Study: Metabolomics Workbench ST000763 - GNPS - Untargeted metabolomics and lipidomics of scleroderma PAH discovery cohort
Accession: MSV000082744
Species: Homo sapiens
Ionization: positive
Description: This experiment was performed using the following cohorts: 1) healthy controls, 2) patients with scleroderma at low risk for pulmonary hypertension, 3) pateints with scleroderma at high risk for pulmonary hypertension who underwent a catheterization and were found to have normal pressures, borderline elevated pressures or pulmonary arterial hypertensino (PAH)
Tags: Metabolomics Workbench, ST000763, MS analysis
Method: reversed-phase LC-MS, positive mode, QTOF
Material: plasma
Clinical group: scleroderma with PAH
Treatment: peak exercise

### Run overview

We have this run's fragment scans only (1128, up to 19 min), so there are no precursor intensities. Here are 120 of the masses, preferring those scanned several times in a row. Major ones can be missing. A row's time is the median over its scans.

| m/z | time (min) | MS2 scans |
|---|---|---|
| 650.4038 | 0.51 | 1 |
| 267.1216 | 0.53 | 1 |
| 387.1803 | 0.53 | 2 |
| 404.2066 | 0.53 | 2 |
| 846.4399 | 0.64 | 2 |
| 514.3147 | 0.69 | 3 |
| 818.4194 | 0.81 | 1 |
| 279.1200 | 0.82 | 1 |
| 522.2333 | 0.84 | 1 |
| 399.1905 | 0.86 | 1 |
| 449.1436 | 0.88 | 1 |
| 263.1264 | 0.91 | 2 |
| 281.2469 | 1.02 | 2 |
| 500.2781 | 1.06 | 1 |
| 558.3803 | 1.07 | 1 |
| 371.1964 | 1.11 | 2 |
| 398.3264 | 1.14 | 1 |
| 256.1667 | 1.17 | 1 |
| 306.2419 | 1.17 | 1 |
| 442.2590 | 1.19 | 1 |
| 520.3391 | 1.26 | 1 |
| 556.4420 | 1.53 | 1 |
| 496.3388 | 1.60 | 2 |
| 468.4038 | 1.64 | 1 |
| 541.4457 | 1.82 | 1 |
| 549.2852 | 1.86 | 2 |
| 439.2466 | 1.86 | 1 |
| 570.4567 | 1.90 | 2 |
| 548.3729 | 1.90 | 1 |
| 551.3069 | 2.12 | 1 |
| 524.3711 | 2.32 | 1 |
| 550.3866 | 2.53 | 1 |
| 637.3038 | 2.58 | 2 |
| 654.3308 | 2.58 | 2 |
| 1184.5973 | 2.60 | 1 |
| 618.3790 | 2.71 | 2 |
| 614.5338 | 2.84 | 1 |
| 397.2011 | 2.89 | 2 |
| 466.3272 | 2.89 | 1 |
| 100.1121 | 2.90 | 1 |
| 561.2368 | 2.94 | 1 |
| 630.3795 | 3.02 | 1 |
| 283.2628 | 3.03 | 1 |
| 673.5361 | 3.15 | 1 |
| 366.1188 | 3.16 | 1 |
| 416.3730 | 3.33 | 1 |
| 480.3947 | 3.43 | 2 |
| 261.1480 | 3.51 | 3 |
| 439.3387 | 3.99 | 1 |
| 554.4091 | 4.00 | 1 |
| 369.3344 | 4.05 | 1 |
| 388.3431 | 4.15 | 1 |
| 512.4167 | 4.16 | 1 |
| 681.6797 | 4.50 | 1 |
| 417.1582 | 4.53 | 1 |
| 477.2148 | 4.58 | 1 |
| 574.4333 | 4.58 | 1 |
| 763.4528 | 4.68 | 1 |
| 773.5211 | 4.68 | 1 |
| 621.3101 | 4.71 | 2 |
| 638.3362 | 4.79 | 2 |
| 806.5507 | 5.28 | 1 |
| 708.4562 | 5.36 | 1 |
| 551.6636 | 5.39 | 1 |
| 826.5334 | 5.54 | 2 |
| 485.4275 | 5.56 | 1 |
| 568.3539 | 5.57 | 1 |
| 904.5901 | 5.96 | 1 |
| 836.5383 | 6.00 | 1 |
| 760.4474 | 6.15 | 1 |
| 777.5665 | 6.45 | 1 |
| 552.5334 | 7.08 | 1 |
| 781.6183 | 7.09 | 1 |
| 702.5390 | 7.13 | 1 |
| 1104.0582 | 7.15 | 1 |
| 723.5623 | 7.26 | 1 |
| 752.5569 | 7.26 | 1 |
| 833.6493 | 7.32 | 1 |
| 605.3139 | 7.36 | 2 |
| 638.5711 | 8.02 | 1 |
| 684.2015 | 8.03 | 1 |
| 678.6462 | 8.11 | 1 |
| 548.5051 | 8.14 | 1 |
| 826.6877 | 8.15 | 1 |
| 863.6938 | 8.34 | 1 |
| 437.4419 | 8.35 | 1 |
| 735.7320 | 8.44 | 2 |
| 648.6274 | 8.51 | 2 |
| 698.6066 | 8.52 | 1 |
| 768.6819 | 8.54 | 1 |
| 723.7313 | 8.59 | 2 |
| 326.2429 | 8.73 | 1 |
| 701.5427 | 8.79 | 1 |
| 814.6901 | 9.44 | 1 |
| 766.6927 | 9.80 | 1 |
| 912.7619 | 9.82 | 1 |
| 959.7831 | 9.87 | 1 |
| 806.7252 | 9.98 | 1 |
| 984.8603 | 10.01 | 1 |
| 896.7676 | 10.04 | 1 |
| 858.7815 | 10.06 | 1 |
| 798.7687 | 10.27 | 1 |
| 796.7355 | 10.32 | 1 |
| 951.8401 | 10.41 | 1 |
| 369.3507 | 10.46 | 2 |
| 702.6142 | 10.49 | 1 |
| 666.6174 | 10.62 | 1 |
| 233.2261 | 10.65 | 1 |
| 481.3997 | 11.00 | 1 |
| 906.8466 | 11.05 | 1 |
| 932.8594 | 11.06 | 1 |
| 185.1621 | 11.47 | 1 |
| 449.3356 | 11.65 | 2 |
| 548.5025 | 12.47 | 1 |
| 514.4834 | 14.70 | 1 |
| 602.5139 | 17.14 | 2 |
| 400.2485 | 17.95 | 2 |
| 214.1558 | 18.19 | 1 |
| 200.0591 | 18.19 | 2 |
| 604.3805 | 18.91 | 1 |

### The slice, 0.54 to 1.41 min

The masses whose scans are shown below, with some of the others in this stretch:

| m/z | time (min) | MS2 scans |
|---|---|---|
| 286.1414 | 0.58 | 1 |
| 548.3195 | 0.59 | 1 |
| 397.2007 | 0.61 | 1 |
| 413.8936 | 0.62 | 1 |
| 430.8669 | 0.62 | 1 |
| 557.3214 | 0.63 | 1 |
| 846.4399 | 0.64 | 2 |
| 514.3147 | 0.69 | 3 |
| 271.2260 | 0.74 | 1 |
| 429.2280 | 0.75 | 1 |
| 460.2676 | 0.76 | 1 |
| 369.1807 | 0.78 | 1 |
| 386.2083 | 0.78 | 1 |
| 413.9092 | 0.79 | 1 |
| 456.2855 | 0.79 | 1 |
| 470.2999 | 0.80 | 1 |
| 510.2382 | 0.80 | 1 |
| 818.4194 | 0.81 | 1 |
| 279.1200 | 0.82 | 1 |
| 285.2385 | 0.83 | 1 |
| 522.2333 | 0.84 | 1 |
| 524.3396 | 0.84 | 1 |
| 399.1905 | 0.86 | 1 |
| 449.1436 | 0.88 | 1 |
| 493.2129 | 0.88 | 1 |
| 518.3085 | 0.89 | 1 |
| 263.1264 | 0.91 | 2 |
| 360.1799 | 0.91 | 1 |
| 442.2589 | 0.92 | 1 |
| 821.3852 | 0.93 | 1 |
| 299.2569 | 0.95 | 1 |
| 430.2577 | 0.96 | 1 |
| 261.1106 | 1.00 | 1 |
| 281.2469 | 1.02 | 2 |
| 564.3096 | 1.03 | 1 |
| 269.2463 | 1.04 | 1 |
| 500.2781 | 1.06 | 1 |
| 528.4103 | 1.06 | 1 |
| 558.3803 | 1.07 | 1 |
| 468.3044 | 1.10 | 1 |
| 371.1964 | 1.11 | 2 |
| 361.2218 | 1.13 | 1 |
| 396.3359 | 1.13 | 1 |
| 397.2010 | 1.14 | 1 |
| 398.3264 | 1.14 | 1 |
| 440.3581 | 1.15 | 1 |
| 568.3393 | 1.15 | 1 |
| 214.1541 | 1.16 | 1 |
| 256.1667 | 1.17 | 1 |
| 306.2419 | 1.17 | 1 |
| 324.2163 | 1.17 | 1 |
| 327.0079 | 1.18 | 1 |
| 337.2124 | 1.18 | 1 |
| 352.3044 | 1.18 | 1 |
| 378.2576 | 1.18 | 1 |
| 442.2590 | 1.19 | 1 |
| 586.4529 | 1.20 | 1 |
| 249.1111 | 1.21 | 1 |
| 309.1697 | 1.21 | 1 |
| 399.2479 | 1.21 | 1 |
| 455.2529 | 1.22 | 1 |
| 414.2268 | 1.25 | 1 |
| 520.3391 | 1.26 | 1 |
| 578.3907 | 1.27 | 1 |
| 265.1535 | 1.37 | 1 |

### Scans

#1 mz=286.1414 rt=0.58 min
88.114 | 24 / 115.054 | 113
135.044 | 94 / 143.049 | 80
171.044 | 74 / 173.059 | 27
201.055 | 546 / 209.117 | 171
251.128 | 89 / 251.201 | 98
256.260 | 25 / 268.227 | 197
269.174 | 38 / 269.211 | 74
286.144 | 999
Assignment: Tentative composition C17H20NO3+. This scan alone may not settle the call.
Peak assignments:
- 286.144 C17H20NO3+ precursor
- 209.117 C12H17O3+ (loss of C5H3N)
- 201.055 C12H9O3+ (loss of C5H11N)
- 173.059 C11H9O2+
- 171.044 C11H7O2+
- 143.049 C10H7O+
- 135.044 C8H7O2+
- 115.054 C9H7+

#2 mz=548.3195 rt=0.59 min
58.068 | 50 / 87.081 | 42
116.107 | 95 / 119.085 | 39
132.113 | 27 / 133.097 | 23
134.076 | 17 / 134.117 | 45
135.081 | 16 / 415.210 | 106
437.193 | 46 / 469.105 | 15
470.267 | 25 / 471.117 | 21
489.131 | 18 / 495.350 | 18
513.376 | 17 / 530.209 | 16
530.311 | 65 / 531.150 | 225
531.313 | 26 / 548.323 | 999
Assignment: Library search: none. Formula: undetermined. Mass differences fit H2O to 530.311. Low-mass fragments fit 135.081 C9H11O+, 134.117 C6H16NO2+, 133.097 C5H13N2O2+, 132.113 C5H14N3O+, 119.085 C9H11+, 87.081 C5H11O+.

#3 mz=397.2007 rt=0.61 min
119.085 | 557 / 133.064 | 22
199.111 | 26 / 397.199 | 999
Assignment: The ion is C24H29O5+. This scan alone may not settle the call.
Peak assignments:
- 397.199 C24H29O5+ precursor
- 199.111 C14H15O+
- 133.064 C9H9O+
- 119.085 C9H11+

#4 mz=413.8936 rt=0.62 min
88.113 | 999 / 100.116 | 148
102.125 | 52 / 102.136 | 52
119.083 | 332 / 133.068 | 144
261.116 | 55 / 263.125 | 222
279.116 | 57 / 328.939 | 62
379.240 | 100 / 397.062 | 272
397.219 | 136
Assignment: Reads as inorganic or metal-containing ion. This scan alone may not settle the call.

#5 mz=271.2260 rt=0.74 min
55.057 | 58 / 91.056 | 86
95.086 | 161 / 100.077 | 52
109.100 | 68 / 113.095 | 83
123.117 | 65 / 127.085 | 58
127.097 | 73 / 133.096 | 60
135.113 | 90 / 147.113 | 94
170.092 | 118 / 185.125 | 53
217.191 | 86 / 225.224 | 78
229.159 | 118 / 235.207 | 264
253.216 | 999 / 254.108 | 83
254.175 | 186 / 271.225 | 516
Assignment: Likely formula C16H30O3 ([M+H]+, ion C16H31O3+). This scan alone may not settle the call.
Structure candidates for C16H30O3 [M+H]+, most likely first:
- 8-Oxohexadecanoic acid, CCCCCCCCC(=O)CCCCCCC(=O)O 8%
- 4-keto palmitic acid, CCCCCCCCCCCCC(=O)CCC(=O)O 5%
- 9-Oxohexadecanoic acid, CCCCCCCC(=O)CCCCCCCC(=O)O 3%
- not listed 84%
Peak assignments:
- 271.225 C16H31O3+ precursor
- 253.216 C16H29O2+ (loss of H2O)
- 123.117 C9H15+
- 113.095 C7H13O+
- 109.100 C8H13+
- 95.086 C7H11+

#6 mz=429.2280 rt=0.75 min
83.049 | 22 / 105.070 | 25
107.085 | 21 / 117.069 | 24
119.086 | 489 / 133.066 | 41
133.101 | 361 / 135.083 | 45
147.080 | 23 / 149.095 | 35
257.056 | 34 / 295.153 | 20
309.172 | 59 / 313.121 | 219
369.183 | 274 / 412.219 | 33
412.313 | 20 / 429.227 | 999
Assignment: Likely formula C25H32O6 ([M+H]+, ion C25H33O6+).
Structure candidates for C25H32O6 [M+H]+, most likely first:
- Cc1ccc(C2OC3COC(c4ccc(C(C)C)cc4)OC3C(C(O)CO)O2)cc1C 12%
- Cc1ccc(C2OCC3OC(c4ccc(C(C)C)cc4)OC(C(O)CO)C3O2)cc1C 6%
- not listed 82%
Peak assignments:
- 429.227 C25H33O6+ precursor
- 313.121 C22H17O2+
- 295.153 C16H23O5+
- 147.080 C10H11O+
- 133.101 C10H13+
- 119.086 C9H11+
- 117.069 C9H9+
- 107.085 C8H11+
- 105.070 C8H9+
- 83.049 C5H7O+

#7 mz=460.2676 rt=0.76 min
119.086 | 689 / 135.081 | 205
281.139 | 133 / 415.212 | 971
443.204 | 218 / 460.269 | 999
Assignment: Tentative composition C26H38NO6+.
Peak assignments:
- 460.269 C26H38NO6+ precursor
- 415.212 C24H31O6+ (loss of C2H7N)
- 281.139 C15H21O5+
- 135.081 C9H11O+
- 119.086 C9H11+

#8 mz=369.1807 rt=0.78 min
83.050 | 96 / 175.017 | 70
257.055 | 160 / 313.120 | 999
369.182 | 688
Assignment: Tentative composition C21H25N2O4+.
Peak assignments:
- 369.182 C21H25N2O4+ precursor
- 313.120 C17H17N2O4+ (loss of C4H8)
- 257.055 C13H9N2O4+
- 83.050 C5H7O+

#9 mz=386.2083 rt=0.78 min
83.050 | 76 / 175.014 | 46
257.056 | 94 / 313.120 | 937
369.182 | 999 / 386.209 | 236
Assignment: Tentative composition C19H33NO5P+.
Peak assignments:
- 386.209 C19H33NO5P+ precursor
- 369.182 C19H30O5P+ (loss of NH3)
- 313.120 C15H22O5P+ (loss of C4H11N)
- 257.056 C11H14O5P+
- 83.050 C5H7O+

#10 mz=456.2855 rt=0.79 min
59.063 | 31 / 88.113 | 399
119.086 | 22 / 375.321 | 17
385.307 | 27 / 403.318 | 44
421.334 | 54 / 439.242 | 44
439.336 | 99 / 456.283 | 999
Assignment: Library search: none. Formula: undetermined. Low-mass fragments fit 119.086 C9H11+, 88.113 C5H14N+.

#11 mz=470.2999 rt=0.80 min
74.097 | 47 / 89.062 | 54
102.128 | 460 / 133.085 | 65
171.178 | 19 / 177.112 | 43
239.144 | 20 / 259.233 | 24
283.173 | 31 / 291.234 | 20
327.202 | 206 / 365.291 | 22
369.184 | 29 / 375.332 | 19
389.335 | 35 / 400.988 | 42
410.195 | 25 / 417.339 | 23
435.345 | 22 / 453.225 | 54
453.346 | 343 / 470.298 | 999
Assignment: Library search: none. Formula: undetermined. Low-mass fragments fit 102.128 C6H16N+, 74.097 C4H12N+.

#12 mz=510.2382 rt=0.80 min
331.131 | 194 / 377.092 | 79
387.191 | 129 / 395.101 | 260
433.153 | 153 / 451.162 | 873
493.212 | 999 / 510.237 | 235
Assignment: Likely formula C22H38O8P2 ([M+NH4]+, ion C22H42NO8P2+). This scan alone may not settle the call.
Peak assignments:
- 510.237 C22H42NO8P2+ precursor
- 493.212 C22H39O8P2+ (loss of NH3)
- 451.162 C19H33O8P2+ (loss of C3H9N)
- 433.153 C19H31O7P2+
- 395.101 C15H25O8P2+

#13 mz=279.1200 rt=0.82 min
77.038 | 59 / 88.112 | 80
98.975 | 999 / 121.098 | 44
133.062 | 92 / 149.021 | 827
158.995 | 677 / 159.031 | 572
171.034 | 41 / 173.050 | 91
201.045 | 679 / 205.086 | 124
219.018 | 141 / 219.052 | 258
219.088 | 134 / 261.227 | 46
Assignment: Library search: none. Formula: undetermined. Low-mass fragments fit 88.112 C5H14N+, 77.038 C6H5+.

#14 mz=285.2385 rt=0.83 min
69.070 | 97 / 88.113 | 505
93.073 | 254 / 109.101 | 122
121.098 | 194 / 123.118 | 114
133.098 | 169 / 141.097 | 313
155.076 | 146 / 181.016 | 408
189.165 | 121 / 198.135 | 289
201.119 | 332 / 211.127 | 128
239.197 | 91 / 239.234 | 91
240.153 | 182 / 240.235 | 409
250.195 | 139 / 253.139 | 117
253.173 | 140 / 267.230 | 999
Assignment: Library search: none. Formula: undetermined. Low-mass fragments fit 69.070 C5H9+.

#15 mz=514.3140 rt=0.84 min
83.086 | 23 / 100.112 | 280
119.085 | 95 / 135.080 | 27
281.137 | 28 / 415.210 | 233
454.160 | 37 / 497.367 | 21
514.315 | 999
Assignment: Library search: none. Formula candidates: C30H44NO6+ 0.41. Low-mass fragments fit 119.085 C9H11+, 100.112 C6H14N+, 83.086 C6H11+.

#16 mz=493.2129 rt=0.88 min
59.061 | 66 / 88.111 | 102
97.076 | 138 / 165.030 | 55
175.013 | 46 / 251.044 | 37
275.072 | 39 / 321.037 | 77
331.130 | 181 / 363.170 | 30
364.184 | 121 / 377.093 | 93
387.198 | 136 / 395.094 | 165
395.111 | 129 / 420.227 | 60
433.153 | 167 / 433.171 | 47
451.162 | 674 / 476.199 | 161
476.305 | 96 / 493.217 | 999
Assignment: Appears at about the same time as scan 12, and the two masses fit one molecule, C22H38O8P2, as [M+NH4]+ there and [M+H]+ here. Without that clue: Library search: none. Formula: undetermined. Low-mass fragments fit 97.076 C5H9N2+, 88.111 C5H14N+, 59.061 C2H7N2+.

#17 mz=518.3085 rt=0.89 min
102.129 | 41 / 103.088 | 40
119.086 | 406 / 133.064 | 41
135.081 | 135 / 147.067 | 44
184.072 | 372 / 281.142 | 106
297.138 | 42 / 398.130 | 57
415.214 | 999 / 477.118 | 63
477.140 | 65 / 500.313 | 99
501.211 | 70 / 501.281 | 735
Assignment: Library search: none. Formula candidates: C29H44NO7+ 0.46. Mass differences fit NH3 to 501.281. Low-mass fragments fit 135.081 C9H11O+, 119.086 C9H11+.

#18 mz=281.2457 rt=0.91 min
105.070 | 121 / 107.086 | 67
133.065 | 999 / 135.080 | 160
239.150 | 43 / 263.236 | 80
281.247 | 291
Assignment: Tentative composition C18H33O2+. This scan alone may not settle the call.

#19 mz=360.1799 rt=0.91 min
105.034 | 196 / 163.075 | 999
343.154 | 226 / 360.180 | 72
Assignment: [M+NH4]+ of C20H22O5; a weak lead is Di(propylene glycol) dibenzoate, CC(COCC(C)OC(=O)c1ccccc1)OC(=O)c1ccccc1 or something close to it.
Structure candidates for C20H22O5 [M+NH4]+, most likely first:
- Di(propylene glycol) dibenzoate, CC(COCC(C)OC(=O)c1ccccc1)OC(=O)c1ccccc1 40%
- 3-(3-benzoyloxypropoxy)propyl benzoate, O=C(OCCCOCCCOC(=O)c1ccccc1)c1ccccc1 8%
- 2-(2-benzoyloxypropoxy)propyl benzoate, CC(COC(=O)c1ccccc1)OCC(C)OC(=O)c1ccccc1 4%
- 2-(1-benzoyloxypropan-2-yloxy)propyl benzoate, CC(COC(=O)c1ccccc1)OC(C)COC(=O)c1ccccc1 3%
- not listed 45%
Peak assignments:
- 360.180 C20H26NO5+ precursor
- 343.154 C20H23O5+ (loss of NH3)
- 163.075 C10H11O2+
- 105.034 C7H5O+

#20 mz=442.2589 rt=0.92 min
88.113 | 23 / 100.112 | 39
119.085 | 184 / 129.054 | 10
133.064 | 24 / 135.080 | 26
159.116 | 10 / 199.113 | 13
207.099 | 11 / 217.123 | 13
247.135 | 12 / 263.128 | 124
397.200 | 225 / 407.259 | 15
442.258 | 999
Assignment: Tentative composition C26H36NO5+.
Peak assignments:
- 442.258 C26H36NO5+ precursor
- 397.200 C24H29O5+ (loss of C2H7N)
- 263.128 C15H19O4+
- 217.123 C14H17O2+
- 159.116 C12H15+
- 135.080 C9H11O+
- 133.064 C9H9O+
- 129.054 C6H9O3+
- 119.085 C9H11+
- 100.112 C6H14N+

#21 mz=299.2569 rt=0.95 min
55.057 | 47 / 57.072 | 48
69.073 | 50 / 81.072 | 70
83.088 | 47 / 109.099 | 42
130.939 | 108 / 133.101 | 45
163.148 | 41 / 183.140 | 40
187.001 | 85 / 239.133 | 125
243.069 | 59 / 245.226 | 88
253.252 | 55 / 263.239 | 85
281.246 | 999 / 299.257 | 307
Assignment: The ion is C18H35O3+. This scan alone may not settle the call.
Structure candidates for C18H34O3 [M+H]+, most likely first:
- FA 18:1+1O, CCCCCCCCC1OC1CCCCCCCC(=O)O 25%
- 10-Oxooctadecanoic acid, CCCCCCCCC(=O)CCCCCCCCC(=O)O 16%
- 4-Oxooctadecanoic acid, CCCCCCCCCCCCCCC(=O)CCC(=O)O 3%
- not listed 56%
Peak assignments:
- 299.257 C18H35O3+ precursor
- 281.246 C18H33O2+ (loss of H2O)
- 253.252 C17H33O+ (loss of CH2O2)
- 245.226 C18H29+ (loss of 3 H2O)
- 163.148 C12H19+
- 133.101 C10H13+

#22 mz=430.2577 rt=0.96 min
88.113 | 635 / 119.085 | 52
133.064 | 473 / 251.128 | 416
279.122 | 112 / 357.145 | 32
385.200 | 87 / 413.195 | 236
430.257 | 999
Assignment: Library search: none. Formula: undetermined. Mass differences fit C2H7N to 385.200. Low-mass fragments fit 119.085 C9H11+.

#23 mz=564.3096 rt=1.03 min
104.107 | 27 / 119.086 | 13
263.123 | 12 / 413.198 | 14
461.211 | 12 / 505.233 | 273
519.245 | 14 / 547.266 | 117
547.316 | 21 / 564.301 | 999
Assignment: A weak lead: LPC 20:5, C28H48NO7P, [M+Na]+.
Peak assignments:
- 564.301 C28H48NNaO7P+ precursor
- 519.245 C26H41NaO7P+ (loss of C2H7N)
- 505.233 C25H39NaO7P+ (loss of C3H9N)
- 119.086 C9H11+
- 104.107 C5H14NO+

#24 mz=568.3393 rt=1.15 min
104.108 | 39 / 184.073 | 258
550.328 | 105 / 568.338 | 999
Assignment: Lipid: LPC 22:6 (C30H50NO7P, [M+H]+). Double-bond position and branching are not determined.
Peak assignments:
- 568.338 C30H51NO7P+ precursor
- 550.328 C30H49NO6P+ (loss of H2O)
- 184.073 C5H15NO4P+
- 104.108 C5H14NO+

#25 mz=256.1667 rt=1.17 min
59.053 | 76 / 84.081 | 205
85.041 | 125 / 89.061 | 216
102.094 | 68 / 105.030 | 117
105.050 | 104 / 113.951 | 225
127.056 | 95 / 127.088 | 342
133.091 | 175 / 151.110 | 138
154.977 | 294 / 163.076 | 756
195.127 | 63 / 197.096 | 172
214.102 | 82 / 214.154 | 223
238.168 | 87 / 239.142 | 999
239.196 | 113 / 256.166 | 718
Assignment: Tentative composition C12H22N3O3+. This scan alone may not settle the call.

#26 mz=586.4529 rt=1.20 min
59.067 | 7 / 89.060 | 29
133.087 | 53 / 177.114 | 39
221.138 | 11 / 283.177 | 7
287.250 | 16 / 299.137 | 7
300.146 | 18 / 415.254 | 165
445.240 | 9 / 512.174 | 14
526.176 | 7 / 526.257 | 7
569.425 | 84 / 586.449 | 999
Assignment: The ion is C29H64NO10+. Likely class: Organooxygen compounds.
Peak assignments:
- 586.449 C29H64NO10+ precursor
- 569.425 C29H61O10+ (loss of NH3)
- 415.254 C18H39O10+
- 221.138 C10H21O5+
- 177.114 C11H15NO+•
- 133.087 C6H13O3+
- 89.060 C4H9O2+

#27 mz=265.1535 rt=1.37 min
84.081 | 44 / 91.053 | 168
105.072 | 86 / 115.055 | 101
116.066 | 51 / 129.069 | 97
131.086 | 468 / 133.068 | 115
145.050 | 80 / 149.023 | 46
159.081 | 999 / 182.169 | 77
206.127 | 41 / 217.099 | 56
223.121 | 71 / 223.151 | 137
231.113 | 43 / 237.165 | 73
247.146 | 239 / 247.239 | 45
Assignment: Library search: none. Formula candidates: C14H21N2O3+ 0.86. Under C14H21N2O3+: assigned product ions: 231.113 C13H15N2O2+, 159.081 C11H11O+, 149.023 C8H5O3+, 131.086 C10H11+, 129.069 C10H9+, 115.055 C9H7+, 91.053 C7H7+, 84.081 C5H10N+.

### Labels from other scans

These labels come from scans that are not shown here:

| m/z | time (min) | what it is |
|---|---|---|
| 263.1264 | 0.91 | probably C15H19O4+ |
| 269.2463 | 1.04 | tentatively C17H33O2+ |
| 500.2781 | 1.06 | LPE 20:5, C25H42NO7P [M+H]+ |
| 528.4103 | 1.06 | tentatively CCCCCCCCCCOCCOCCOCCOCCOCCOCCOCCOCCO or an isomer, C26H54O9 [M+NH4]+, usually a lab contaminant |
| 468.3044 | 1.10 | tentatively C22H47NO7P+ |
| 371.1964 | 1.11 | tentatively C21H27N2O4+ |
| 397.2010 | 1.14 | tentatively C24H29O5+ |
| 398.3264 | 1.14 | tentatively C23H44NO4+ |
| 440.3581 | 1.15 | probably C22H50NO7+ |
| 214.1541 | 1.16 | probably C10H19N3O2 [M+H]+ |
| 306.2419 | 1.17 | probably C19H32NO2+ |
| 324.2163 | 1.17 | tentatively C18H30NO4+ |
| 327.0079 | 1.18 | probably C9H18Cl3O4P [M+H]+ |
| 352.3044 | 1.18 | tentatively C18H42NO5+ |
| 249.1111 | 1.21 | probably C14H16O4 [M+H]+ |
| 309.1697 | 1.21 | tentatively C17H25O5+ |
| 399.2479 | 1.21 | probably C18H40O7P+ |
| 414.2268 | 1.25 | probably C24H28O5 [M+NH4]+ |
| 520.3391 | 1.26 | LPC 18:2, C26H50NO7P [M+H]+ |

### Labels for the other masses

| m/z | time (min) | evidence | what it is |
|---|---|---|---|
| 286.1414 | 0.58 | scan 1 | tentatively C17H20NO3+ |
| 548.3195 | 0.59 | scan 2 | unknown |
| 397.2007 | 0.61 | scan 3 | probably C24H29O5+ |
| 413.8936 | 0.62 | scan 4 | probably an inorganic or metal-containing ion |
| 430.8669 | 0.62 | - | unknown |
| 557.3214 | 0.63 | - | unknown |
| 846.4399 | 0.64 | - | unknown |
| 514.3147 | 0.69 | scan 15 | unknown |
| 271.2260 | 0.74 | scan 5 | probably C16H30O3 [M+H]+ |
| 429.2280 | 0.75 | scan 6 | probably C25H32O6 [M+H]+ |
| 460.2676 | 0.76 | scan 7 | tentatively C26H38NO6+ |
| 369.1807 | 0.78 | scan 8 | tentatively C21H25N2O4+ |
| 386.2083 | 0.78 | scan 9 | tentatively C19H33NO5P+ |
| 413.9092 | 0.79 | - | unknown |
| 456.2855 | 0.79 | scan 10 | unknown |
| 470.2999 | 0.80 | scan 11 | unknown |
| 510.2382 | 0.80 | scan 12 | probably C22H38O8P2 [M+NH4]+ |
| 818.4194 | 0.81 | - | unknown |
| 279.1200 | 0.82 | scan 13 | unknown |
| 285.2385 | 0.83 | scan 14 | unknown |
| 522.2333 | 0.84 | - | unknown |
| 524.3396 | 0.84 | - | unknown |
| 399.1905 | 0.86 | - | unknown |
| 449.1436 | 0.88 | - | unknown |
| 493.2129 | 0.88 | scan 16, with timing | probably [M+H]+ of the molecule that gives 510.2382 (C22H38O8P2) |
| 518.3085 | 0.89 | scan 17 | unknown |
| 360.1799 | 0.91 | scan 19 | tentatively Di(propylene glycol) dibenzoate or an isomer, C20H22O5 [M+NH4]+, usually a lab contaminant |
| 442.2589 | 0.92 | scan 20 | tentatively C26H36NO5+ |
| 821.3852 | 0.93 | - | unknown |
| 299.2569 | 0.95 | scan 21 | probably C18H35O3+ |
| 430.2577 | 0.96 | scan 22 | unknown |
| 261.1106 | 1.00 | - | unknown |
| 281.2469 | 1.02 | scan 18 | tentatively C18H33O2+ |
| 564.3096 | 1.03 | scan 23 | tentatively LPC 20:5, C28H48NO7P [M+Na]+ |
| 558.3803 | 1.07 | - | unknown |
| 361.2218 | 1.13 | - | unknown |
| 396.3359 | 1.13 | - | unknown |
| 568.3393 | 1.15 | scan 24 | LPC 22:6, C30H50NO7P [M+H]+ |
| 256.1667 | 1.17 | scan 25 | tentatively C12H22N3O3+ |
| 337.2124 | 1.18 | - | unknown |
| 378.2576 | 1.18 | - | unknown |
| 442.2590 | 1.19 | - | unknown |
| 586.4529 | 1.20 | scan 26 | C29H64NO10+ |
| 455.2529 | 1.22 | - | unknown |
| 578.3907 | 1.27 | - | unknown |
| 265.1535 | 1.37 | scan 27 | unknown |

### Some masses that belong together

- At 0.80 min, 2 masses probably come from one molecule, C22H38O8P2: 510.2382 [M+NH4]+ and 493.2129 [M+H]+.